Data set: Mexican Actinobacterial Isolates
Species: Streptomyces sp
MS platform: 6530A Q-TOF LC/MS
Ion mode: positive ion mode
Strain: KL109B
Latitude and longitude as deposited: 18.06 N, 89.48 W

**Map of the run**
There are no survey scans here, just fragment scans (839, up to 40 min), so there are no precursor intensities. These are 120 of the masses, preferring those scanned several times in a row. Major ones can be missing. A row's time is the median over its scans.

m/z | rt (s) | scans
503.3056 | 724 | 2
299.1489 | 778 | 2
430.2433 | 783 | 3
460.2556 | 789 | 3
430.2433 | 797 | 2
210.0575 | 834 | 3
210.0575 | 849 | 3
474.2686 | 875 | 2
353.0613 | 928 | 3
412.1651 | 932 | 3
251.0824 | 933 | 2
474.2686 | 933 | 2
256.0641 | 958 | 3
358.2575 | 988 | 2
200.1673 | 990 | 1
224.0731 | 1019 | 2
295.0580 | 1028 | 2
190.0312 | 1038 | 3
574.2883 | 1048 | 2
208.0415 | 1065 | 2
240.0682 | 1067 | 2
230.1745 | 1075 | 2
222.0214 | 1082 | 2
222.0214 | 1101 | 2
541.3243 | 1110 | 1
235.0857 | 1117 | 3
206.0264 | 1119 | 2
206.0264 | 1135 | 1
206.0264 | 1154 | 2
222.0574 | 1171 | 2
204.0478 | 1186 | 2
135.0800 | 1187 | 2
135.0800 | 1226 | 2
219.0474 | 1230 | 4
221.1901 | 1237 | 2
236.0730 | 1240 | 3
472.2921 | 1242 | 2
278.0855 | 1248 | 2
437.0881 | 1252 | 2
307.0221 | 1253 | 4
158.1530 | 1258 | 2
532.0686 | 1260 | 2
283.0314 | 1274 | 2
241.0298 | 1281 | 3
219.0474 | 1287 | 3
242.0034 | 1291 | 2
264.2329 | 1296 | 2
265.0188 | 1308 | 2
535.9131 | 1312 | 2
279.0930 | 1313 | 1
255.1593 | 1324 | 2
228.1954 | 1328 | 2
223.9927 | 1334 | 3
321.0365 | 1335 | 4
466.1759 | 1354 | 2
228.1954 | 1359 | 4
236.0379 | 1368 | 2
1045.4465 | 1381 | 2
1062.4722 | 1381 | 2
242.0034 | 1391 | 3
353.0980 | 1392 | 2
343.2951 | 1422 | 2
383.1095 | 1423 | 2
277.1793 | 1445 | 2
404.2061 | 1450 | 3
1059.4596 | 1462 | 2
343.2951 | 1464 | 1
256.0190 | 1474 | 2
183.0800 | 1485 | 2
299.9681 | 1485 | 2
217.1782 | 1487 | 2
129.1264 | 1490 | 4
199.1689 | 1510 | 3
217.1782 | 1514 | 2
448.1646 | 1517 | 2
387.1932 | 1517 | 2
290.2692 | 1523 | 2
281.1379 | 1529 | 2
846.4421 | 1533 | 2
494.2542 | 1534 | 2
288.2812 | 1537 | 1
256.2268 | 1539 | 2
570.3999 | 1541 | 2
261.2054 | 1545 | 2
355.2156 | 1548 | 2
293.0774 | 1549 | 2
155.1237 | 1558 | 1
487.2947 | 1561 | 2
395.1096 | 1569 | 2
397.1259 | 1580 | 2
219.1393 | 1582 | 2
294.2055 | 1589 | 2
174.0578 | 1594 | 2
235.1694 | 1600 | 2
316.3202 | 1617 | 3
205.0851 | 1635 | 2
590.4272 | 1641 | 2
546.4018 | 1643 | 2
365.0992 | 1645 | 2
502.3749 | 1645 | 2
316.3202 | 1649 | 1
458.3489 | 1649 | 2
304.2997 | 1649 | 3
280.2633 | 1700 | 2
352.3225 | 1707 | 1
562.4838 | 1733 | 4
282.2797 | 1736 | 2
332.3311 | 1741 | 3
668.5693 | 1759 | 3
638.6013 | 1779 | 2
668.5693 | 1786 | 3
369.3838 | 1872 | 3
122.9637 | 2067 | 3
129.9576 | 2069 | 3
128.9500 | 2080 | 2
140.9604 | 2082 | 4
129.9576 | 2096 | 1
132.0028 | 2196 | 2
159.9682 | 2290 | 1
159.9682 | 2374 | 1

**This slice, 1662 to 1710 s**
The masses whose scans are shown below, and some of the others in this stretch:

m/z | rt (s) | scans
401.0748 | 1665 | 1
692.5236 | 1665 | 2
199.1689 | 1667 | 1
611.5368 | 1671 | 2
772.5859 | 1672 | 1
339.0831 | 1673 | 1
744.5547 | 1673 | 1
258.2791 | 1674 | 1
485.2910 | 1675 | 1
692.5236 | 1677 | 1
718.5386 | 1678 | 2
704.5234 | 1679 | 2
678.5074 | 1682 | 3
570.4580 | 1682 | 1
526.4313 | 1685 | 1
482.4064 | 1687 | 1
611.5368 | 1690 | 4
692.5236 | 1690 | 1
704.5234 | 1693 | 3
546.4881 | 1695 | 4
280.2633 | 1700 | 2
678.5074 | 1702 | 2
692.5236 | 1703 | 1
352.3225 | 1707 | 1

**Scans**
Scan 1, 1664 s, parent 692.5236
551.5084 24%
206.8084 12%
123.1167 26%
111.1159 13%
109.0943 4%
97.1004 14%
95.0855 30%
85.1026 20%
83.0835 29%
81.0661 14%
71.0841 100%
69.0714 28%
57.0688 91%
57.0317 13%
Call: The ion is C37H75NO8P+. (p = 1.00). Class: Glycerophospholipids.
Annotated peaks: m/z 57.0317 C3H5O+ | m/z 57.0688 C4H9+ | m/z 69.0714 C5H9+ | m/z 71.0841 C5H11+ | m/z 83.0835 C6H11+ | m/z 85.1026 C6H13+ | m/z 95.0855 C7H11+ | m/z 97.1004 C7H13+ | m/z 111.1159 C8H15+ | m/z 123.1167 C9H15+ | m/z 551.5084 C35H67O4+ (loss of C2H8NO4P)

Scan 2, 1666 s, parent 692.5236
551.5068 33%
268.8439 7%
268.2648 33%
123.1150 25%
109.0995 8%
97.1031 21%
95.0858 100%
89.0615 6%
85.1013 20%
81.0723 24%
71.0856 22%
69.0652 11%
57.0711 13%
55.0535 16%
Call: Lipid: PE 32:0 (C37H74NO8P, [M+H]+). Sum composition; the individual chains are not resolved.
Annotated peaks: m/z 55.0535 C4H7+ | m/z 57.0711 C4H9+ | m/z 71.0856 C5H11+ | m/z 85.1013 C6H13+ | m/z 95.0858 C7H11+ | m/z 109.0995 C8H13+ | m/z 123.1150 C9H15+ | m/z 268.2648 C17H34NO+ | m/z 551.5068 C35H67O4+ (loss of C2H8NO4P)

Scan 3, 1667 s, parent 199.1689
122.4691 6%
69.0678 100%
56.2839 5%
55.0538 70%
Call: The ion is C12H23O2+. This scan alone may not settle the call. Some main peaks are unassigned, so the spectrum may be mixed.

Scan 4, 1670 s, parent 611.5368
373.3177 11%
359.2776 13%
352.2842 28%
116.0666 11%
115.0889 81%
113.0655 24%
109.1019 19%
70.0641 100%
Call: Ion formula probably C36H71N2O5+. (p = 0.69).
Annotated peaks: m/z 70.0641 C4H8N+ | m/z 109.1019 C8H13+ | m/z 352.2842 C21H38NO3+ | m/z 359.2776 C20H39O5+

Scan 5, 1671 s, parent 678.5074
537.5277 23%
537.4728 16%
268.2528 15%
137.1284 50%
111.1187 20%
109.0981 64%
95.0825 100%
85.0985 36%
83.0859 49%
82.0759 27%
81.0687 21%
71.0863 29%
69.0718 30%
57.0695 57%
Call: The ion is C36H73NO8P+. This scan alone may not settle the call. Some main peaks are unassigned, so the spectrum may be mixed.

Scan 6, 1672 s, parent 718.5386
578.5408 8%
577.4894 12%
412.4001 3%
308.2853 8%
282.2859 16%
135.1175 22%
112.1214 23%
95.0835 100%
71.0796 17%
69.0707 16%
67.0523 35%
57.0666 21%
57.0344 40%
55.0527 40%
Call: Likely the lipid PA 36:2 (C39H73O8P, [M+NH4]+). (p = 0.79).
Annotated peaks: m/z 55.0527 C4H7+ | m/z 57.0344 C3H5O+ | m/z 67.0523 C5H7+ | m/z 69.0707 C5H9+ | m/z 95.0835 C7H11+ | m/z 135.1175 C10H15+

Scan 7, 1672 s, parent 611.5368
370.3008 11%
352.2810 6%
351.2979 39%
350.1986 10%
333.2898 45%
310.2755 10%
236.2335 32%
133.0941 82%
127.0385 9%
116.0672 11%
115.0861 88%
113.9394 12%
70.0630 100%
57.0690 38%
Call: Ion formula probably C36H71N2O5+. This scan alone may not settle the call.

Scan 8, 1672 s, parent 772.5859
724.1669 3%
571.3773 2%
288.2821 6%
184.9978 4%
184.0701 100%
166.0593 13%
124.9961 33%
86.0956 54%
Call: The ion is C43H83NO8P+.

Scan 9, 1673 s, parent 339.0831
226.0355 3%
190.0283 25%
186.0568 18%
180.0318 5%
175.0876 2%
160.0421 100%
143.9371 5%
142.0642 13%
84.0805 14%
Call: Ion C15H19N2O3S2+, likely [M+H]+ of C15H18N2O3S2; structure open. (p = 0.85). Class: Carboxylic acids and derivatives. This scan alone may not settle the call.
Annotated peaks: m/z 84.0805 C5H10N+ | m/z 142.0642 C10H8N+ (loss of C5H11NO3S2) | m/z 160.0421 C6H10NO2S+ (loss of C9H9NOS)

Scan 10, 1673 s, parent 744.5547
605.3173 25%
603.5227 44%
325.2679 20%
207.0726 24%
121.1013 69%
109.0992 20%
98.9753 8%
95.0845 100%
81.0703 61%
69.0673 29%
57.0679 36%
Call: Likely the lipid PA 38:3 (C41H75O8P, [M+NH4]+). (p = 0.75).
Annotated peaks: m/z 57.0679 C4H9+ | m/z 81.0703 C6H9+ | m/z 95.0845 C7H11+ | m/z 109.0992 C8H13+ | m/z 121.1013 C9H13+

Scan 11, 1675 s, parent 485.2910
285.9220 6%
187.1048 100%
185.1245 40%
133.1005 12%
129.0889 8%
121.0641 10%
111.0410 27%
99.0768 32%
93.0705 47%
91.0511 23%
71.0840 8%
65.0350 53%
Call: By mass alone: 93.0705 C7H9+, 71.0840 C5H11+.

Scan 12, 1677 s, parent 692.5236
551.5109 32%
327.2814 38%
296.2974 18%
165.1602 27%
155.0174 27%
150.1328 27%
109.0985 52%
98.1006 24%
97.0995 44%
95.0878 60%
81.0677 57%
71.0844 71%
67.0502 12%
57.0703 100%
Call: Ion C37H75NO8P+, likely [M+H]+ of C37H74NO8P; structure open.

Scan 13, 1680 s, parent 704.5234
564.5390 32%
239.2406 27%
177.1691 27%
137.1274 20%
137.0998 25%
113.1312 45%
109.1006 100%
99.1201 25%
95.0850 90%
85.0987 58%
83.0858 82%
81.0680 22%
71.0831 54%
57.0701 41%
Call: Ion formula probably C38H75NO8P+. (p = 0.90). Class: Glycerophospholipids. This scan alone may not settle the call.
Annotated peaks: m/z 57.0701 C4H9+ | m/z 81.0680 C6H9+ | m/z 83.0858 C6H11+ | m/z 95.0850 C7H11+ | m/z 109.1006 C8H13+ | m/z 113.1312 C8H17+

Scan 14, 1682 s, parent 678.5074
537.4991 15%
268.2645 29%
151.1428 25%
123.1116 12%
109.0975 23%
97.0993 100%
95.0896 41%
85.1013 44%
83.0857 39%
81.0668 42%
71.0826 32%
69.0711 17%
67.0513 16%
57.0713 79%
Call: The ion is C36H73NO8P+. (p = 0.95). Class: Glycerophospholipids.
Annotated peaks: m/z 57.0713 C4H9+ | m/z 69.0711 C5H9+ | m/z 83.0857 C6H11+ | m/z 85.1013 C6H13+ | m/z 97.0993 C7H13+ | m/z 268.2645 C17H34NO+

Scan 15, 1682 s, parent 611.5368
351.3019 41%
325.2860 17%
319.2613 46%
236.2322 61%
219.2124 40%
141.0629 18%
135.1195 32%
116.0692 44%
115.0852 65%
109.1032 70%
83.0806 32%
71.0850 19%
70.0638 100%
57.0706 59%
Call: Ion C36H71N2O5+, likely [M+H]+ of C36H70N2O5; structure open. (p = 0.79). Class: Carboxylic acids and derivatives.
Annotated peaks: m/z 57.0706 C4H9+ | m/z 70.0638 C4H8N+ | m/z 71.0850 C5H11+ | m/z 115.0852 C5H11N2O+ | m/z 116.0692 C5H10NO2+ | m/z 219.2124 C16H27+ | m/z 351.3019 C21H39N2O2+
Chance of each structure for C36H70N2O5 [M+H]+: 5-amino-2-(7-henicosanoyloxydecanoylamino)pentanoic acid, CCCCCCCCCCCCCCCCCCCCC(=O)OC(CCC)CCCCCC(=O)NC(CCCN)C(=O)O, p=17% | 5-amino-2-(9-dodecanoyloxynonadecanoylamino)pentanoic acid, CCCCCCCCCCCC(=O)OC(CCCCCCCCCC)CCCCCCCC(=O)NC(CCCN)C(=O)O, p=7% | 5-amino-2-(9-tridecanoyloxyoctadecanoylamino)pentanoic acid, CCCCCCCCCCCCC(=O)OC(CCCCCCCCC)CCCCCCCC(=O)NC(CCCN)C(=O)O, p=6% | CCCCCCCCCCCCCCCCC(=O)OC(CCCCCC)CCCCCCC(=O)NC(CCCN)C(=O)O, p=5% | NAOrn 15:0/16:0, CCCCCCCCCCCCCCC(=O)OC(CCCCCCCC)CCCCCCC(=O)NC(CCCN)C(=O)O, p=5% | other, p=60%

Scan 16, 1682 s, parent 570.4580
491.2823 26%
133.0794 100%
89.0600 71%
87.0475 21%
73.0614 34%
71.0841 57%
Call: The ion is C29H64NO9+. This scan alone may not settle the call. Some main peaks are unassigned, so the spectrum may be mixed.

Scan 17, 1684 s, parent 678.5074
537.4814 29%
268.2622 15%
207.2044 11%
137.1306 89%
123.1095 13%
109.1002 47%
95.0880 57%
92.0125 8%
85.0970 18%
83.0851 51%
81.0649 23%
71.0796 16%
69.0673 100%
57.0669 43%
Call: The ion is C36H73NO8P+. This scan alone may not settle the call. Some main peaks are unassigned, so the spectrum may be mixed.

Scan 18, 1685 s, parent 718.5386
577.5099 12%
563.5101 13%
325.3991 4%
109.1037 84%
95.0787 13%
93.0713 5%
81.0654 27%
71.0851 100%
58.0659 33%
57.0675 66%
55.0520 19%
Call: Ion formula probably C39H77NO8P+. Some main peaks are unassigned, so the spectrum may be mixed.

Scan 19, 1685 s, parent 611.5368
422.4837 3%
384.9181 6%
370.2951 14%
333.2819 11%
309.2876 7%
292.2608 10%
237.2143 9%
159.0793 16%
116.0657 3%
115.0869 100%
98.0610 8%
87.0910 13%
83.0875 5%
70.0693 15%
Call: Tentatively 5-amino-2-(9-decanoyloxyhenicosanoylamino)pentanoic acid, CCCCCCCCCCCCC(CCCCCCCC(=O)NC(CCCN)C(=O)O)OC(=O)CCCCCCCCC or a related isomer (C36H70N2O5, [M+H]+). (p = 0.51). Class: Carboxylic acids and derivatives.
Annotated peaks: m/z 87.0910 C4H11N2+ | m/z 98.0610 C5H8NO+ | m/z 115.0869 C5H11N2O+ | m/z 159.0793 C11H11O+ | m/z 292.2608 C19H34NO+ | m/z 309.2876 C19H37N2O+ | m/z 333.2819 C22H37O2+ | m/z 370.2951 C21H40NO4+

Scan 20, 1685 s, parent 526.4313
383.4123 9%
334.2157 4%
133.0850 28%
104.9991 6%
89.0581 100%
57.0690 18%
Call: Tentatively CCCCCCCCCCCCCOCCOCCOCCOCCOCCOCCOCCO or a related isomer (C27H56O8, [M+NH4]+). (p = 0.66). Class: Organooxygen compounds.
Annotated peaks: m/z 57.0690 C4H9+

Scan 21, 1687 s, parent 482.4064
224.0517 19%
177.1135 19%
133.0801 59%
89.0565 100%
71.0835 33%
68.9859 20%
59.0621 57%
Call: The ion is C25H56NO7+. This scan alone may not settle the call. Some main peaks are unassigned, so the spectrum may be mixed.

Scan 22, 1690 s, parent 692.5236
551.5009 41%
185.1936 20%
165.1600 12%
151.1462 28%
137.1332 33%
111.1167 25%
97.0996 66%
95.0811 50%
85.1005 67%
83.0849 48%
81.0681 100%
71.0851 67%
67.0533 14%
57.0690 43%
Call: Fragments are those of a phosphatidylethanolamine. Mass fits PE 32:0, C37H74NO8P, as [M+H]+.
Annotated peaks: m/z 57.0690 C4H9+ | m/z 67.0533 C5H7+ | m/z 71.0851 C5H11+ | m/z 81.0681 C6H9+ | m/z 83.0849 C6H11+ | m/z 85.1005 C6H13+ | m/z 97.0996 C7H13+ | m/z 111.1167 C8H15+ | m/z 137.1332 C10H17+ | m/z 151.1462 C11H19+ | m/z 551.5009 C35H67O4+ (loss of C2H8NO4P)

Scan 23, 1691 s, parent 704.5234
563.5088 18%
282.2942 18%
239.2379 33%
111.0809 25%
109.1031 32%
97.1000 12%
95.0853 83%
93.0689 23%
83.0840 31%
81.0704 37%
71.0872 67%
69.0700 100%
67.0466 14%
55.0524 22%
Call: The ion is C38H75NO8P+. (p = 1.00). Class: Glycerophospholipids.
Annotated peaks: m/z 55.0524 C4H7+ | m/z 69.0700 C5H9+ | m/z 71.0872 C5H11+ | m/z 81.0704 C6H9+ | m/z 83.0840 C6H11+ | m/z 93.0689 C7H9+ | m/z 95.0853 C7H11+ | m/z 97.1000 C7H13+ | m/z 111.0809 C7H11O+ | m/z 239.2379 C16H31O+ | m/z 563.5088 C36H67O4+ (loss of C2H8NO4P)

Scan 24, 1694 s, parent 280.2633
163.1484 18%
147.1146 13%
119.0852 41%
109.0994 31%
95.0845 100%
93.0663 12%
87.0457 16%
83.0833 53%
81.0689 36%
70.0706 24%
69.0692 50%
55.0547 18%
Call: The ion is C18H34NO+. (p = 1.00).
Annotated peaks: m/z 55.0547 C4H7+ | m/z 69.0692 C5H9+ | m/z 81.0689 C6H9+ (loss of C12H25NO) | m/z 95.0845 C7H11+ (loss of C11H23NO) | m/z 109.0994 C8H13+ (loss of C10H21NO) | m/z 119.0852 C9H11+ | m/z 163.1484 C12H19+ (loss of C6H15NO)

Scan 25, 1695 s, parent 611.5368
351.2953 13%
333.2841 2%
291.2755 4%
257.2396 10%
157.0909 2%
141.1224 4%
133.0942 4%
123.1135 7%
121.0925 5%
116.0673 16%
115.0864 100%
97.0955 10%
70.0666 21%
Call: Ion C36H71N2O5+, likely [M+H]+ of C36H70N2O5; structure open. (p = 0.93). Class: Carboxylic acids and derivatives. This scan alone may not settle the call.
Annotated peaks: m/z 70.0666 C4H8N+ | m/z 115.0864 C5H11N2O+ | m/z 291.2755 C19H35N2+
Chance of each structure for C36H70N2O5 [M+H]+: CCCCCCCCCCCCCCCC(=O)OC(CCCCCCC)CCCCCCC(=O)NC(CCCN)C(=O)O, p=8% | CCCCCCCCCCCCCCCC(=O)OC(CCCCCCCCCCCC)CC(=O)NC(CCCN)C(=O)O (in silico), p=6% | other, p=86%

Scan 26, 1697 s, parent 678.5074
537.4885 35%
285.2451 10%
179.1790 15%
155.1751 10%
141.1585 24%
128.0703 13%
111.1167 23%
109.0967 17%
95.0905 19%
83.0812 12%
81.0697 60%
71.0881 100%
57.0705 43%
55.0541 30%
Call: Fragments are those of a phosphatidylethanolamine. Mass fits PE 31:0, C36H72NO8P, as [M+H]+.
Annotated peaks: m/z 55.0541 C4H7+ | m/z 57.0705 C4H9+ | m/z 81.0697 C6H9+ | m/z 111.1167 C8H15+ | m/z 128.0703 C6H10NO2+ | m/z 179.1790 C13H23+ | m/z 537.4885 C34H65O4+ (loss of C2H8NO4P)

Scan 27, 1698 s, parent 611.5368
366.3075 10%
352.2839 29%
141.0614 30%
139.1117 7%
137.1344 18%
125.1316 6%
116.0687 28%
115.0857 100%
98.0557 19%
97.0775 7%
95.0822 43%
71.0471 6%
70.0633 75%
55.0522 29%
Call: Ion C36H71N2O5+, likely [M+H]+ of C36H70N2O5; structure open. (p = 0.74). Class: Carboxylic acids and derivatives.
Annotated peaks: m/z 55.0522 C4H7+ | m/z 70.0633 C4H8N+ | m/z 71.0471 C4H7O+ | m/z 97.0775 C5H9N2+ | m/z 115.0857 C5H11N2O+ | m/z 116.0687 C5H10NO2+ | m/z 125.1316 C9H17+ | m/z 139.1117 C9H15O+ | m/z 352.2839 C21H38NO3+
Chance of each structure for C36H70N2O5 [M+H]+: 5-amino-2-(9-decanoyloxyhenicosanoylamino)pentanoic acid, CCCCCCCCCCCCC(CCCCCCCC(=O)NC(CCCN)C(=O)O)OC(=O)CCCCCCCCC, p=38% | 5-amino-2-(9-undecanoyloxyicosanoylamino)pentanoic acid, CCCCCCCCCCCC(CCCCCCCC(=O)NC(CCCN)C(=O)O)OC(=O)CCCCCCCCCC, p=6% | 5-amino-2-(7-henicosanoyloxydecanoylamino)pentanoic acid, CCCCCCCCCCCCCCCCCCCCC(=O)OC(CCC)CCCCCC(=O)NC(CCCN)C(=O)O, p=5% | 5-amino-2-(9-dodecanoyloxynonadecanoylamino)pentanoic acid, CCCCCCCCCCCC(=O)OC(CCCCCCCCCC)CCCCCCCC(=O)NC(CCCN)C(=O)O, p=3% | other, p=48%

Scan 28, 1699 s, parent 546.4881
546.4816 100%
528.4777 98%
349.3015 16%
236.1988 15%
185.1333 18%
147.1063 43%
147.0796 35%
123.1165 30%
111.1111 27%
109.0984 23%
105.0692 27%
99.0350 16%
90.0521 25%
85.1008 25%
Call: Ion formula probably C35H64NO3+. (p = 0.55).
Annotated peaks: m/z 85.1008 C6H13+ | m/z 105.0692 C8H9+ | m/z 123.1165 C9H15+ | m/z 147.0796 C10H11O+ | m/z 185.1333 C14H17+ | m/z 236.1988 C15H26NO+ | m/z 528.4777 C35H62NO2+ (loss of H2O) | m/z 546.4816 C35H64NO3+ precursor

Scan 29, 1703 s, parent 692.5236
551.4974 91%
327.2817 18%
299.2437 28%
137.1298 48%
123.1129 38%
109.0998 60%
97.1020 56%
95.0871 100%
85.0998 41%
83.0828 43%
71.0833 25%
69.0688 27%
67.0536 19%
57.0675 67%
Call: Fragments are those of a phosphatidylethanolamine. Mass fits PE 32:0, C37H74NO8P, as [M+H]+.
Annotated peaks: m/z 67.0536 C5H7+ | m/z 69.0688 C5H9+ | m/z 85.0998 C6H13+ | m/z 95.0871 C7H11+ | m/z 97.1020 C7H13+ | m/z 109.0998 C8H13+

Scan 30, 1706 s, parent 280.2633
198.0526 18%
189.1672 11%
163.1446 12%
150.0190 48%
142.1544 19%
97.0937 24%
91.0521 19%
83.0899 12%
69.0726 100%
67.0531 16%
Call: The ion is C18H34NO+. This scan alone may not settle the call. Some main peaks are unassigned, so the spectrum may be mixed.

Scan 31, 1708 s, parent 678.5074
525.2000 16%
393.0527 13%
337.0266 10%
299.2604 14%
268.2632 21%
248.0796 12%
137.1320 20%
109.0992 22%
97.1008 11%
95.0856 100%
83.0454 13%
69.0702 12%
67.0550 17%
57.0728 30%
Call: Ion C36H73NO8P+, likely [M+H]+ of C36H72NO8P; structure open. (p = 0.95). Class: Glycerophospholipids.
Annotated peaks: m/z 67.0550 C5H7+ | m/z 69.0702 C5H9+ | m/z 95.0856 C7H11+ | m/z 97.1008 C7H13+ | m/z 109.0992 C8H13+ | m/z 137.1320 C10H17+ | m/z 268.2632 C17H34NO+

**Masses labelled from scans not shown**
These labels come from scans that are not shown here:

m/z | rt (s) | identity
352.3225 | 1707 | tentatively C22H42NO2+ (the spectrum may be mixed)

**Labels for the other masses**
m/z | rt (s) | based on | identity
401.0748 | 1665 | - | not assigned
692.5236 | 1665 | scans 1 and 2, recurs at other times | PE 32:0, C37H74NO8P [M+H]+ (perhaps background, or a peak's tail)
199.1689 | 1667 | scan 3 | probably C12H23O2+ (the spectrum may be mixed)
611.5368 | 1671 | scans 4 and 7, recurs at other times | tentatively C36H71N2O5+ (perhaps background, or a peak's tail)
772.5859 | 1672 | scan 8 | probably C43H83NO8P+
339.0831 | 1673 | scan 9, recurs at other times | probably C15H18N2O3S2 [M+H]+ (perhaps background, or a peak's tail)
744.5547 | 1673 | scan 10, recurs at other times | likely PA 38:3, C41H75O8P [M+NH4]+ (perhaps background, or a peak's tail)
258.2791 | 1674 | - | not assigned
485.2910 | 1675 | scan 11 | not assigned
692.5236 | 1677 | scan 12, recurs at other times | probably C37H74NO8P [M+H]+ (perhaps background, or a peak's tail)
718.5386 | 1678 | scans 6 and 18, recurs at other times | likely PA 36:2, C39H73O8P [M+NH4]+ (perhaps background, or a peak's tail)
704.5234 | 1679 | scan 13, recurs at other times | tentatively C38H75NO8P+ (perhaps background, or a peak's tail)
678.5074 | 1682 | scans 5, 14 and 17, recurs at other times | probably C36H73NO8P+ (the spectrum may be mixed) (perhaps background, or a peak's tail)
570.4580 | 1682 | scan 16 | probably C29H64NO9+ (the spectrum may be mixed)
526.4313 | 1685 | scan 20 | tentatively CCCCCCCCCCCCCOCCOCCOCCOCCOCCOCCOCCO or an isomer, C27H56O8 [M+NH4]+, usually a lab contaminant
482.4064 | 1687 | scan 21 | probably C25H56NO7+ (the spectrum may be mixed)
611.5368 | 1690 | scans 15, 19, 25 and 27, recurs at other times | tentatively 5-amino-2-(9-decanoyloxyhenicosanoylamino)pentanoic acid or an isomer, C36H70N2O5 [M+H]+ (perhaps background, or a peak's tail)
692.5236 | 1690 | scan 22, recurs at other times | PE 32:0, C37H74NO8P [M+H]+ (perhaps background, or a peak's tail)
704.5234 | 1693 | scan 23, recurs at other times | C38H75NO8P+ (perhaps background, or a peak's tail)
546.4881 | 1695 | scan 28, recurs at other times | tentatively C35H64NO3+ (perhaps background, or a peak's tail)
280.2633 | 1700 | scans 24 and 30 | C18H34NO+
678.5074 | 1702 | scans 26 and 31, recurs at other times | PE 31:0, C36H72NO8P [M+H]+ (perhaps background, or a peak's tail)
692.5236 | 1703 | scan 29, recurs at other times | PE 32:0, C37H74NO8P [M+H]+ (perhaps background, or a peak's tail)